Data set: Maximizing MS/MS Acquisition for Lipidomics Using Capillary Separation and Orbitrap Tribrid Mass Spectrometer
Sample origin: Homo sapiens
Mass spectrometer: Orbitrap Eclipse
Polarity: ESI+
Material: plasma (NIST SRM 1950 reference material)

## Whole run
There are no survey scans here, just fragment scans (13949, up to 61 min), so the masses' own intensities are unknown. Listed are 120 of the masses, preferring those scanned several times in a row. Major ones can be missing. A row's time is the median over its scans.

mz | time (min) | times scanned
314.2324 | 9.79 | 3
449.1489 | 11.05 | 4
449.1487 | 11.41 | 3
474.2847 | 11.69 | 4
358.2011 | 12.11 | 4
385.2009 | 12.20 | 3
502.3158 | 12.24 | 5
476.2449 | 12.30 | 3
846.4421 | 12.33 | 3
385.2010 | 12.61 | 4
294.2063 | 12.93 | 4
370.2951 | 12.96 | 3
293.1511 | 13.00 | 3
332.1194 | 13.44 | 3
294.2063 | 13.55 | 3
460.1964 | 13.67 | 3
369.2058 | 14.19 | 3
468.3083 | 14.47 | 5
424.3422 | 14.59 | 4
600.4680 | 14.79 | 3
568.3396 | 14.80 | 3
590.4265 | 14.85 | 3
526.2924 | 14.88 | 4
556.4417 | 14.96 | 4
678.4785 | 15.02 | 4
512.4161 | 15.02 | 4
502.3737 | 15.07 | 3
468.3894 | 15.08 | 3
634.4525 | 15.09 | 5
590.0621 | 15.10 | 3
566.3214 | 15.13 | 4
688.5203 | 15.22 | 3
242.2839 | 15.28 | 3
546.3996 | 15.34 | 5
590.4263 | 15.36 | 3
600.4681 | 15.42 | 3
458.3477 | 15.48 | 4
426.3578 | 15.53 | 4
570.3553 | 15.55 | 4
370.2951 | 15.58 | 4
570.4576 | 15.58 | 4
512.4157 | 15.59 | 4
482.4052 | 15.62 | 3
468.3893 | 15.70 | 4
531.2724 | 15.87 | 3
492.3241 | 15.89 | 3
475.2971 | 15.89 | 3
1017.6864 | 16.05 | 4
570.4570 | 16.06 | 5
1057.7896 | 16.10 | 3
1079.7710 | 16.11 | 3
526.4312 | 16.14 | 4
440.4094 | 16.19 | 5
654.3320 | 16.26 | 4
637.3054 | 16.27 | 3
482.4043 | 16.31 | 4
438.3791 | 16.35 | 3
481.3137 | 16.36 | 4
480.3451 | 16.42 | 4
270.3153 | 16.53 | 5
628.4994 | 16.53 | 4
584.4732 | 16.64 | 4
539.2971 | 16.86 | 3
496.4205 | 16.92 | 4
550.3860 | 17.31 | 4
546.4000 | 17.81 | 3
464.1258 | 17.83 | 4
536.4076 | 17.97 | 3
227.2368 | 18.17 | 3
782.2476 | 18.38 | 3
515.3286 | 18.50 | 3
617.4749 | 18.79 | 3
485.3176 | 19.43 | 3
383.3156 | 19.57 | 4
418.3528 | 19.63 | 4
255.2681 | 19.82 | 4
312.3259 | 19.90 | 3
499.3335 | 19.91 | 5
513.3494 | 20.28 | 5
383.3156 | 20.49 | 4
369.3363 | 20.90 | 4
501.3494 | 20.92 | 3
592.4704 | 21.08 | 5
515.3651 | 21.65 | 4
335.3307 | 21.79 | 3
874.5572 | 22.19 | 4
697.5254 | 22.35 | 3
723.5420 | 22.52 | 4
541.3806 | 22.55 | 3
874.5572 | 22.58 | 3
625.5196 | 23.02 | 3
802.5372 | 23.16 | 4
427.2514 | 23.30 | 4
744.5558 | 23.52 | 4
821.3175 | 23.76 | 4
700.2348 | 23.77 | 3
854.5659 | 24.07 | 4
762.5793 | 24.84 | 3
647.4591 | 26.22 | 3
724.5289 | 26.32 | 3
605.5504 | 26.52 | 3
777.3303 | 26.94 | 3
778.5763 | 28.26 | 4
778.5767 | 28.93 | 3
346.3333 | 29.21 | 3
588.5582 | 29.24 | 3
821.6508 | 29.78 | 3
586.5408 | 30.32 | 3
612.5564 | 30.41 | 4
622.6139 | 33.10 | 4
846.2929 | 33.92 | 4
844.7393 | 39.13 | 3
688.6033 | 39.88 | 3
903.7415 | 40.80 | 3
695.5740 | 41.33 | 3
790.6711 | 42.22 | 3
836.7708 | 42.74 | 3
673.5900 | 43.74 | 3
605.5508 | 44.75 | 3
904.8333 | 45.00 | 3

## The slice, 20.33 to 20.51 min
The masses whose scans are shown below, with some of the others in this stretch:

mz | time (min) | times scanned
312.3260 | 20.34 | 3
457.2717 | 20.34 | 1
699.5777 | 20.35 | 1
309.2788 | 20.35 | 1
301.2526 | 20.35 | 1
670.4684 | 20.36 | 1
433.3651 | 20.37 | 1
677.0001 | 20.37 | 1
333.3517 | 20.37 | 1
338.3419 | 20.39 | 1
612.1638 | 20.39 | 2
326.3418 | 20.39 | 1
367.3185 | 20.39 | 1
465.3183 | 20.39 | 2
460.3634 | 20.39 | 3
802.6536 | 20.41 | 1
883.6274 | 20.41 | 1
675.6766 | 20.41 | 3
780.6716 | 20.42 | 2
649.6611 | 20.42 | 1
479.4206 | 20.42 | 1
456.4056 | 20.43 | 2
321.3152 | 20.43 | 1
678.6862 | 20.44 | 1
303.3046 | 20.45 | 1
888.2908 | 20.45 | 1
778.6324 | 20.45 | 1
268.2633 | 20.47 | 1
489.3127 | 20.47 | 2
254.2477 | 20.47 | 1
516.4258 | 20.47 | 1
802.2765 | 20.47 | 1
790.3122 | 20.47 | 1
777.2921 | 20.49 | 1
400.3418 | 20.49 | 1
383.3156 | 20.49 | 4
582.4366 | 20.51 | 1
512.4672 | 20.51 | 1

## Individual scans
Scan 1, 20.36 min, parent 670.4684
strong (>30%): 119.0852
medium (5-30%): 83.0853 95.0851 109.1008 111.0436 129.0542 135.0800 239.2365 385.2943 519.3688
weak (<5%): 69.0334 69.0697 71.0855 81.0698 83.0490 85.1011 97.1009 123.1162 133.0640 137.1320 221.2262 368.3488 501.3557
Ion C40H64NO7+, likely [M+NH4]+ of C40H60O7; structure open. (p = 0.79).
Peak formulas, by exact mass:
83.0853 = C6H11+
95.0851 = C7H11+
97.1009 = C7H13+
109.1008 = C8H13+
111.0436 = C6H7O2+
119.0852 = C9H11+
123.1162 = C9H15+
129.0542 = C6H9O3+
135.0800 = C9H11O+
239.2365 = C16H31O+
385.2943 = C22H41O5+
501.3557 = C31H49O5+

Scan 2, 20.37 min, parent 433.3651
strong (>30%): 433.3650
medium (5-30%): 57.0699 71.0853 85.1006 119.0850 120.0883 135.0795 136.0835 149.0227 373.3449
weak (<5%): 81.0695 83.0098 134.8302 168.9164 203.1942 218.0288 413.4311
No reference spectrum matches. Tentative formulas, best first: C26H50NaO3+, score 0.13. Small ions: 119.0850 C9H11+, 85.1006 C6H13+, 81.0695 C6H9+, 71.0853 C5H11+, 57.0699 C4H9+.

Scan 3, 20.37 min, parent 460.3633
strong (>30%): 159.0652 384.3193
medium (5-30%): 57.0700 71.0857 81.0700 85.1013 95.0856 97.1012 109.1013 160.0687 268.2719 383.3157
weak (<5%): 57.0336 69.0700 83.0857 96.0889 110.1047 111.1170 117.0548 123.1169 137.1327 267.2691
Ion formula C25H50NO6+; adduct and structure open. Some main peaks are unassigned, so the spectrum may be mixed.

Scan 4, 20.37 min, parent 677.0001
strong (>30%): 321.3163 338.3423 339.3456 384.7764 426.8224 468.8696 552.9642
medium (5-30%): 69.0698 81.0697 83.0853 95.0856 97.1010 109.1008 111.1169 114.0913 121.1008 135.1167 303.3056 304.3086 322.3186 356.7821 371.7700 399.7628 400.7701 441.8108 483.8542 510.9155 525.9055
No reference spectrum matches. No confident formula. Small ions: 135.1167 C10H15+, 121.1008 C9H13+, 114.0913 C6H12NO+, 111.1169 C8H15+, 109.1008 C8H13+, 97.1010 C7H13+, 95.0856 C7H11+, 83.0853 C6H11+, 81.0697 C6H9+, 69.0698 C5H9+.

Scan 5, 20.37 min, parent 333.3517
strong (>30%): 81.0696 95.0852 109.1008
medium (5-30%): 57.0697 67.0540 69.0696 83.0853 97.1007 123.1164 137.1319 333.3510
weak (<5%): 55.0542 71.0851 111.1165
Ion formula C24H45+; adduct and structure open. (p = 0.94).
Peak formulas, by exact mass:
57.0697 = C4H9+
67.0540 = C5H7+
69.0696 = C5H9+
71.0851 = C5H11+
81.0696 = C6H9+
83.0853 = C6H11+
95.0852 = C7H11+
97.1007 = C7H13+
109.1008 = C8H13+
123.1164 = C9H15+
137.1319 = C10H17+
333.3510 = precursor

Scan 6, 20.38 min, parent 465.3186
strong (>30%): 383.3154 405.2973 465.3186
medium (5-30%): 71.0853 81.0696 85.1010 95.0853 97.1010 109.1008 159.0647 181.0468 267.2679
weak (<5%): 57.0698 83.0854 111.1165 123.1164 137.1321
Ion formula probably C25H46NaO6+.
Peak formulas, by exact mass:
71.0853 = C5H11+
81.0696 = C6H9+
83.0854 = C6H11+
85.1010 = C6H13+
95.0853 = C7H11+
97.1010 = C7H13+
109.1008 = C8H13+
111.1165 = C8H15+
159.0647 = C7H11O4+
181.0468 = C7H10NaO4+
267.2679 = C18H35O+
383.3154 = C23H43O4+ (loss of C2H3NaO2)
405.2973 = C23H42NaO4+ (loss of C2H4O2)
465.3186 = precursor

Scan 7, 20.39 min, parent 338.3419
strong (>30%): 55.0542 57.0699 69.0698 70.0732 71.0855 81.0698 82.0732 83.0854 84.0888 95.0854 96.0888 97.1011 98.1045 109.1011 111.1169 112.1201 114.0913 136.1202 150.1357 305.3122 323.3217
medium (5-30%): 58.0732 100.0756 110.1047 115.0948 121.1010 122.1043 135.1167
Ion formula C22H44NO+; adduct and structure open. Possibly formed in the source. (p = 1.00).
Peak formulas, by exact mass:
55.0542 = C4H7+
57.0699 = C4H9+
69.0698 = C5H9+
71.0855 = C5H11+
81.0698 = C6H9+
83.0854 = C6H11+
95.0854 = C7H11+
97.1011 = C7H13+
100.0756 = C5H10NO+
109.1011 = C8H13+
111.1169 = C8H15+
114.0913 = C6H12NO+
121.1010 = C9H13+
135.1167 = C10H15+

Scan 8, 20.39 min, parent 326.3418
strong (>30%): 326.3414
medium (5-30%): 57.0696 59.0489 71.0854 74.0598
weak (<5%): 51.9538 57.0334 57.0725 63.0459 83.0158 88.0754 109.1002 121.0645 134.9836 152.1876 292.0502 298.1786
Ion formula probably C21H44NO+. (p = 0.87).
Candidates for C21H43NO [M+H]+, with the chance of each:
henicosanamide, CCCCCCCCCCCCCCCCCCCCC(N)=O: 0.13
not listed: 0.87
Peak formulas, by exact mass:
57.0334 = C3H5O+
57.0696 = C4H9+
59.0489 = C3H7O+
71.0854 = C5H11+
74.0598 = C3H8NO+
88.0754 = C4H10NO+
109.1002 = C8H13+
326.3414 = precursor

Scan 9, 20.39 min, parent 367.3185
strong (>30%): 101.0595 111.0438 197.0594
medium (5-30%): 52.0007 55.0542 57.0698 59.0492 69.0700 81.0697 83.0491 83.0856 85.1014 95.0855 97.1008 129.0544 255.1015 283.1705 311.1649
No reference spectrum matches. Tentative formulas, best first: C21H44NaO3+, score 0.21. Small ions: 129.0544 C6H9O3+, 111.0438 C6H7O2+, 101.0595 C5H9O2+, 97.1008 C7H13+, 95.0855 C7H11+, 85.1014 C6H13+, 83.0856 C6H11+, 83.0491 C5H7O+, 81.0697 C6H9+, 69.0700 C5H9+, 59.0492 C3H7O+, 57.0698 C4H9+, 55.0542 C4H7+.

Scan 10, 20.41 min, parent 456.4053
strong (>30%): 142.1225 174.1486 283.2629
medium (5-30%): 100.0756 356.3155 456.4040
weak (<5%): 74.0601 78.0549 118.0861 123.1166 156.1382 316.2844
Ion formula probably C27H54NO4+. (p = 0.62).
Peak formulas, by exact mass:
78.0549 = C2H8NO2+
100.0756 = C5H10NO+
118.0861 = C5H12NO2+
142.1225 = C8H16NO+
174.1486 = C9H20NO2+
283.2629 = C18H35O2+
356.3155 = C21H42NO3+
456.4040 = precursor

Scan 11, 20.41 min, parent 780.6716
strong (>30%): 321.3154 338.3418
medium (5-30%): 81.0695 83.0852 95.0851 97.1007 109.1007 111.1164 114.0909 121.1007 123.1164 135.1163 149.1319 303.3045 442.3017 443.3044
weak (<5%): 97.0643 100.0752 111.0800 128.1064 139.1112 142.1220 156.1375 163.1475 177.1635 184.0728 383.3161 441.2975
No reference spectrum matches. No confident formula. Small ions: 149.1319 C11H17+, 135.1163 C10H15+, 123.1164 C9H15+, 121.1007 C9H13+, 114.0909 C6H12NO+, 111.1164 C8H15+, 109.1007 C8H13+, 97.1007 C7H13+, 95.0851 C7H11+, 83.0852 C6H11+, 81.0695 C6H9+.

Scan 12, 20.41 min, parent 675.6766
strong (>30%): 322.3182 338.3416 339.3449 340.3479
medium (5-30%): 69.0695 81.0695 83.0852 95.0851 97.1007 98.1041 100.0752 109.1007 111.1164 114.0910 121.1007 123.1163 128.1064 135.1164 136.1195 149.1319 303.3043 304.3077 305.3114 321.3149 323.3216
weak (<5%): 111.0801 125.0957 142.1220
Ion formula C44H87N2O2+; adduct and structure open. Some main peaks are unassigned, so the spectrum may be mixed.

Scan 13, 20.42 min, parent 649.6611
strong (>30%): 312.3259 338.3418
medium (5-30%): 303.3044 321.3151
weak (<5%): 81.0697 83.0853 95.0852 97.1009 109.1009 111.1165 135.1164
Ion formula probably C42H85N2O2+. (p = 0.62).
Peak formulas, by exact mass:
97.1009 = C7H13+
303.3044 = C22H39+
312.3259 = C20H42NO+
321.3151 = C22H41O+
338.3418 = C22H44NO+

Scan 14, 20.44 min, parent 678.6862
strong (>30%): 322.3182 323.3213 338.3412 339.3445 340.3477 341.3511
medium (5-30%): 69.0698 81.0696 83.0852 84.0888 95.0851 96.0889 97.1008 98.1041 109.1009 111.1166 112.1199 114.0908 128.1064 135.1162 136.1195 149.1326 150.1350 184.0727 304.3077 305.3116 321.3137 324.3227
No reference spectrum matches. No confident formula. Small ions: 149.1326 C11H17+, 135.1162 C10H15+, 128.1064 C7H14NO+, 114.0908 C6H12NO+, 111.1166 C8H15+, 109.1009 C8H13+, 97.1008 C7H13+, 95.0851 C7H11+, 83.0852 C6H11+, 81.0696 C6H9+, 69.0698 C5H9+.

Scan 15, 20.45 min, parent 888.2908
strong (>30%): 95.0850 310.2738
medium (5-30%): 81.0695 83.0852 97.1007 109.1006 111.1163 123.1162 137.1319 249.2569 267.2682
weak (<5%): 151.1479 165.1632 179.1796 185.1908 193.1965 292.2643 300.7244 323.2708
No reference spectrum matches. No confident formula. Small ions: 137.1319 C10H17+, 123.1162 C9H15+, 111.1163 C8H15+, 109.1006 C8H13+, 97.1007 C7H13+, 95.0850 C7H11+, 83.0852 C6H11+, 81.0695 C6H9+.

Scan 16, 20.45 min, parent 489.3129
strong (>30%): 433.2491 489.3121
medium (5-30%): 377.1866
Ion C29H46O4P+, likely [M+H]+ of C29H45O4P; structure open. (p = 0.85).
Candidates for C29H45O4P [M+H]+, with the chance of each:
bis(2,4-ditert-butylphenyl) methyl phosphate, COP(=O)(Oc1ccc(C(C)(C)C)cc1C(C)(C)C)Oc1ccc(C(C)(C)C)cc1C(C)(C)C: 0.19
not listed: 0.81
Peak formulas, by exact mass:
377.1866 = C21H30O4P+
433.2491 = C25H38O4P+ (loss of C4H8)
489.3121 = precursor

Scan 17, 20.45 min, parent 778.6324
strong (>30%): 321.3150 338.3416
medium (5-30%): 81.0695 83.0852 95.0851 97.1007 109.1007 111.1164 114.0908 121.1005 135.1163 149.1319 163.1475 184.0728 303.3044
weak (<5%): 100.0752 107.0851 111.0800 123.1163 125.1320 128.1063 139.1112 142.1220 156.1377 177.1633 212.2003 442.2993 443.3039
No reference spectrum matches. No confident formula. Small ions: 163.1475 C12H19+, 149.1319 C11H17+, 135.1163 C10H15+, 121.1005 C9H13+, 114.0908 C6H12NO+, 111.1164 C8H15+, 109.1007 C8H13+, 97.1007 C7H13+, 95.0851 C7H11+, 83.0852 C6H11+, 81.0695 C6H9+.

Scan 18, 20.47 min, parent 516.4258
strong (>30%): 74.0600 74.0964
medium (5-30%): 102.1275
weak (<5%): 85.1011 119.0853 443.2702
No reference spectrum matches. Tentative formulas, best first: C29H58NO6+, score 0.90. Small ions: 102.1275 C6H16N+, 74.0964 C4H12N+, 74.0600 C3H8NO+.

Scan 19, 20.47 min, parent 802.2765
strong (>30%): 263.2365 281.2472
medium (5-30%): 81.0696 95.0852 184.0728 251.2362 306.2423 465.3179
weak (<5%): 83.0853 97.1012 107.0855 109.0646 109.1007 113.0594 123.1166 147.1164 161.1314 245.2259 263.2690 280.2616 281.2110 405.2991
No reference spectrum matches. No confident formula. Small ions: 95.0852 C7H11+, 81.0696 C6H9+.

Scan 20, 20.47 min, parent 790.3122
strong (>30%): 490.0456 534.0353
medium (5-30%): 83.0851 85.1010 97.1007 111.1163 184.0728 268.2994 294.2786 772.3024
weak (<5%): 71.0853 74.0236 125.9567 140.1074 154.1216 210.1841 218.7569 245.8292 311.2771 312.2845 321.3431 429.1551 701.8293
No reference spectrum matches. No confident formula. Small ions: 111.1163 C8H15+, 97.1007 C7H13+, 85.1010 C6H13+, 83.0851 C6H11+.

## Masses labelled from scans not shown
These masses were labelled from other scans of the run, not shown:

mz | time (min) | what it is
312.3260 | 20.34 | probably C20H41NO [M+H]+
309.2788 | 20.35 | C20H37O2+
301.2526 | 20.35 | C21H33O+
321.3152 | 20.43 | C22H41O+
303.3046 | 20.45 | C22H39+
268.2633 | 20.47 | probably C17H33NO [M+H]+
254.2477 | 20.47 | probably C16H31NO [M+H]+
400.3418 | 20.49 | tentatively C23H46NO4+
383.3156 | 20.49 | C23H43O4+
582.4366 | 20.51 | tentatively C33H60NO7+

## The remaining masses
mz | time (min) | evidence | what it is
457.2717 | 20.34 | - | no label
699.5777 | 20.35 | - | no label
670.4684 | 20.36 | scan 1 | probably C40H60O7 [M+NH4]+
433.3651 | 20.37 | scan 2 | no label
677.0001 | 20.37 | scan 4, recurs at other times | no label (perhaps background, or a peak's tail)
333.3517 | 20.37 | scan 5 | C24H45+
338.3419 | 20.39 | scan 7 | C22H44NO+
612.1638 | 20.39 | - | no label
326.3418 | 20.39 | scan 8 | tentatively C21H44NO+
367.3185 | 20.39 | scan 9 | no label
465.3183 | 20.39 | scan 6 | tentatively C25H46NaO6+
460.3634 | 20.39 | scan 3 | probably C25H50NO6+ (the spectrum may be mixed)
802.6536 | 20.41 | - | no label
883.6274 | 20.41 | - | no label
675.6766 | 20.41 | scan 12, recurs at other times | probably C44H87N2O2+ (the spectrum may be mixed) (perhaps background, or a peak's tail)
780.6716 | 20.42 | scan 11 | no label
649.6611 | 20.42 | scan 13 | tentatively C42H85N2O2+
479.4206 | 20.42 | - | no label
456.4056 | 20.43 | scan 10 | tentatively C27H54NO4+
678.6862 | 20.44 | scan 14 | no label
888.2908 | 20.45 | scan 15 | no label
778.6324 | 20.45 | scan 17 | no label
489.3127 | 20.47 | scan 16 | probably C29H45O4P [M+H]+
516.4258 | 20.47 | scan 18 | no label
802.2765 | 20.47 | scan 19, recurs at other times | no label (perhaps background, or a peak's tail)
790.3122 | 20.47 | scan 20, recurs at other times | no label (perhaps background, or a peak's tail)
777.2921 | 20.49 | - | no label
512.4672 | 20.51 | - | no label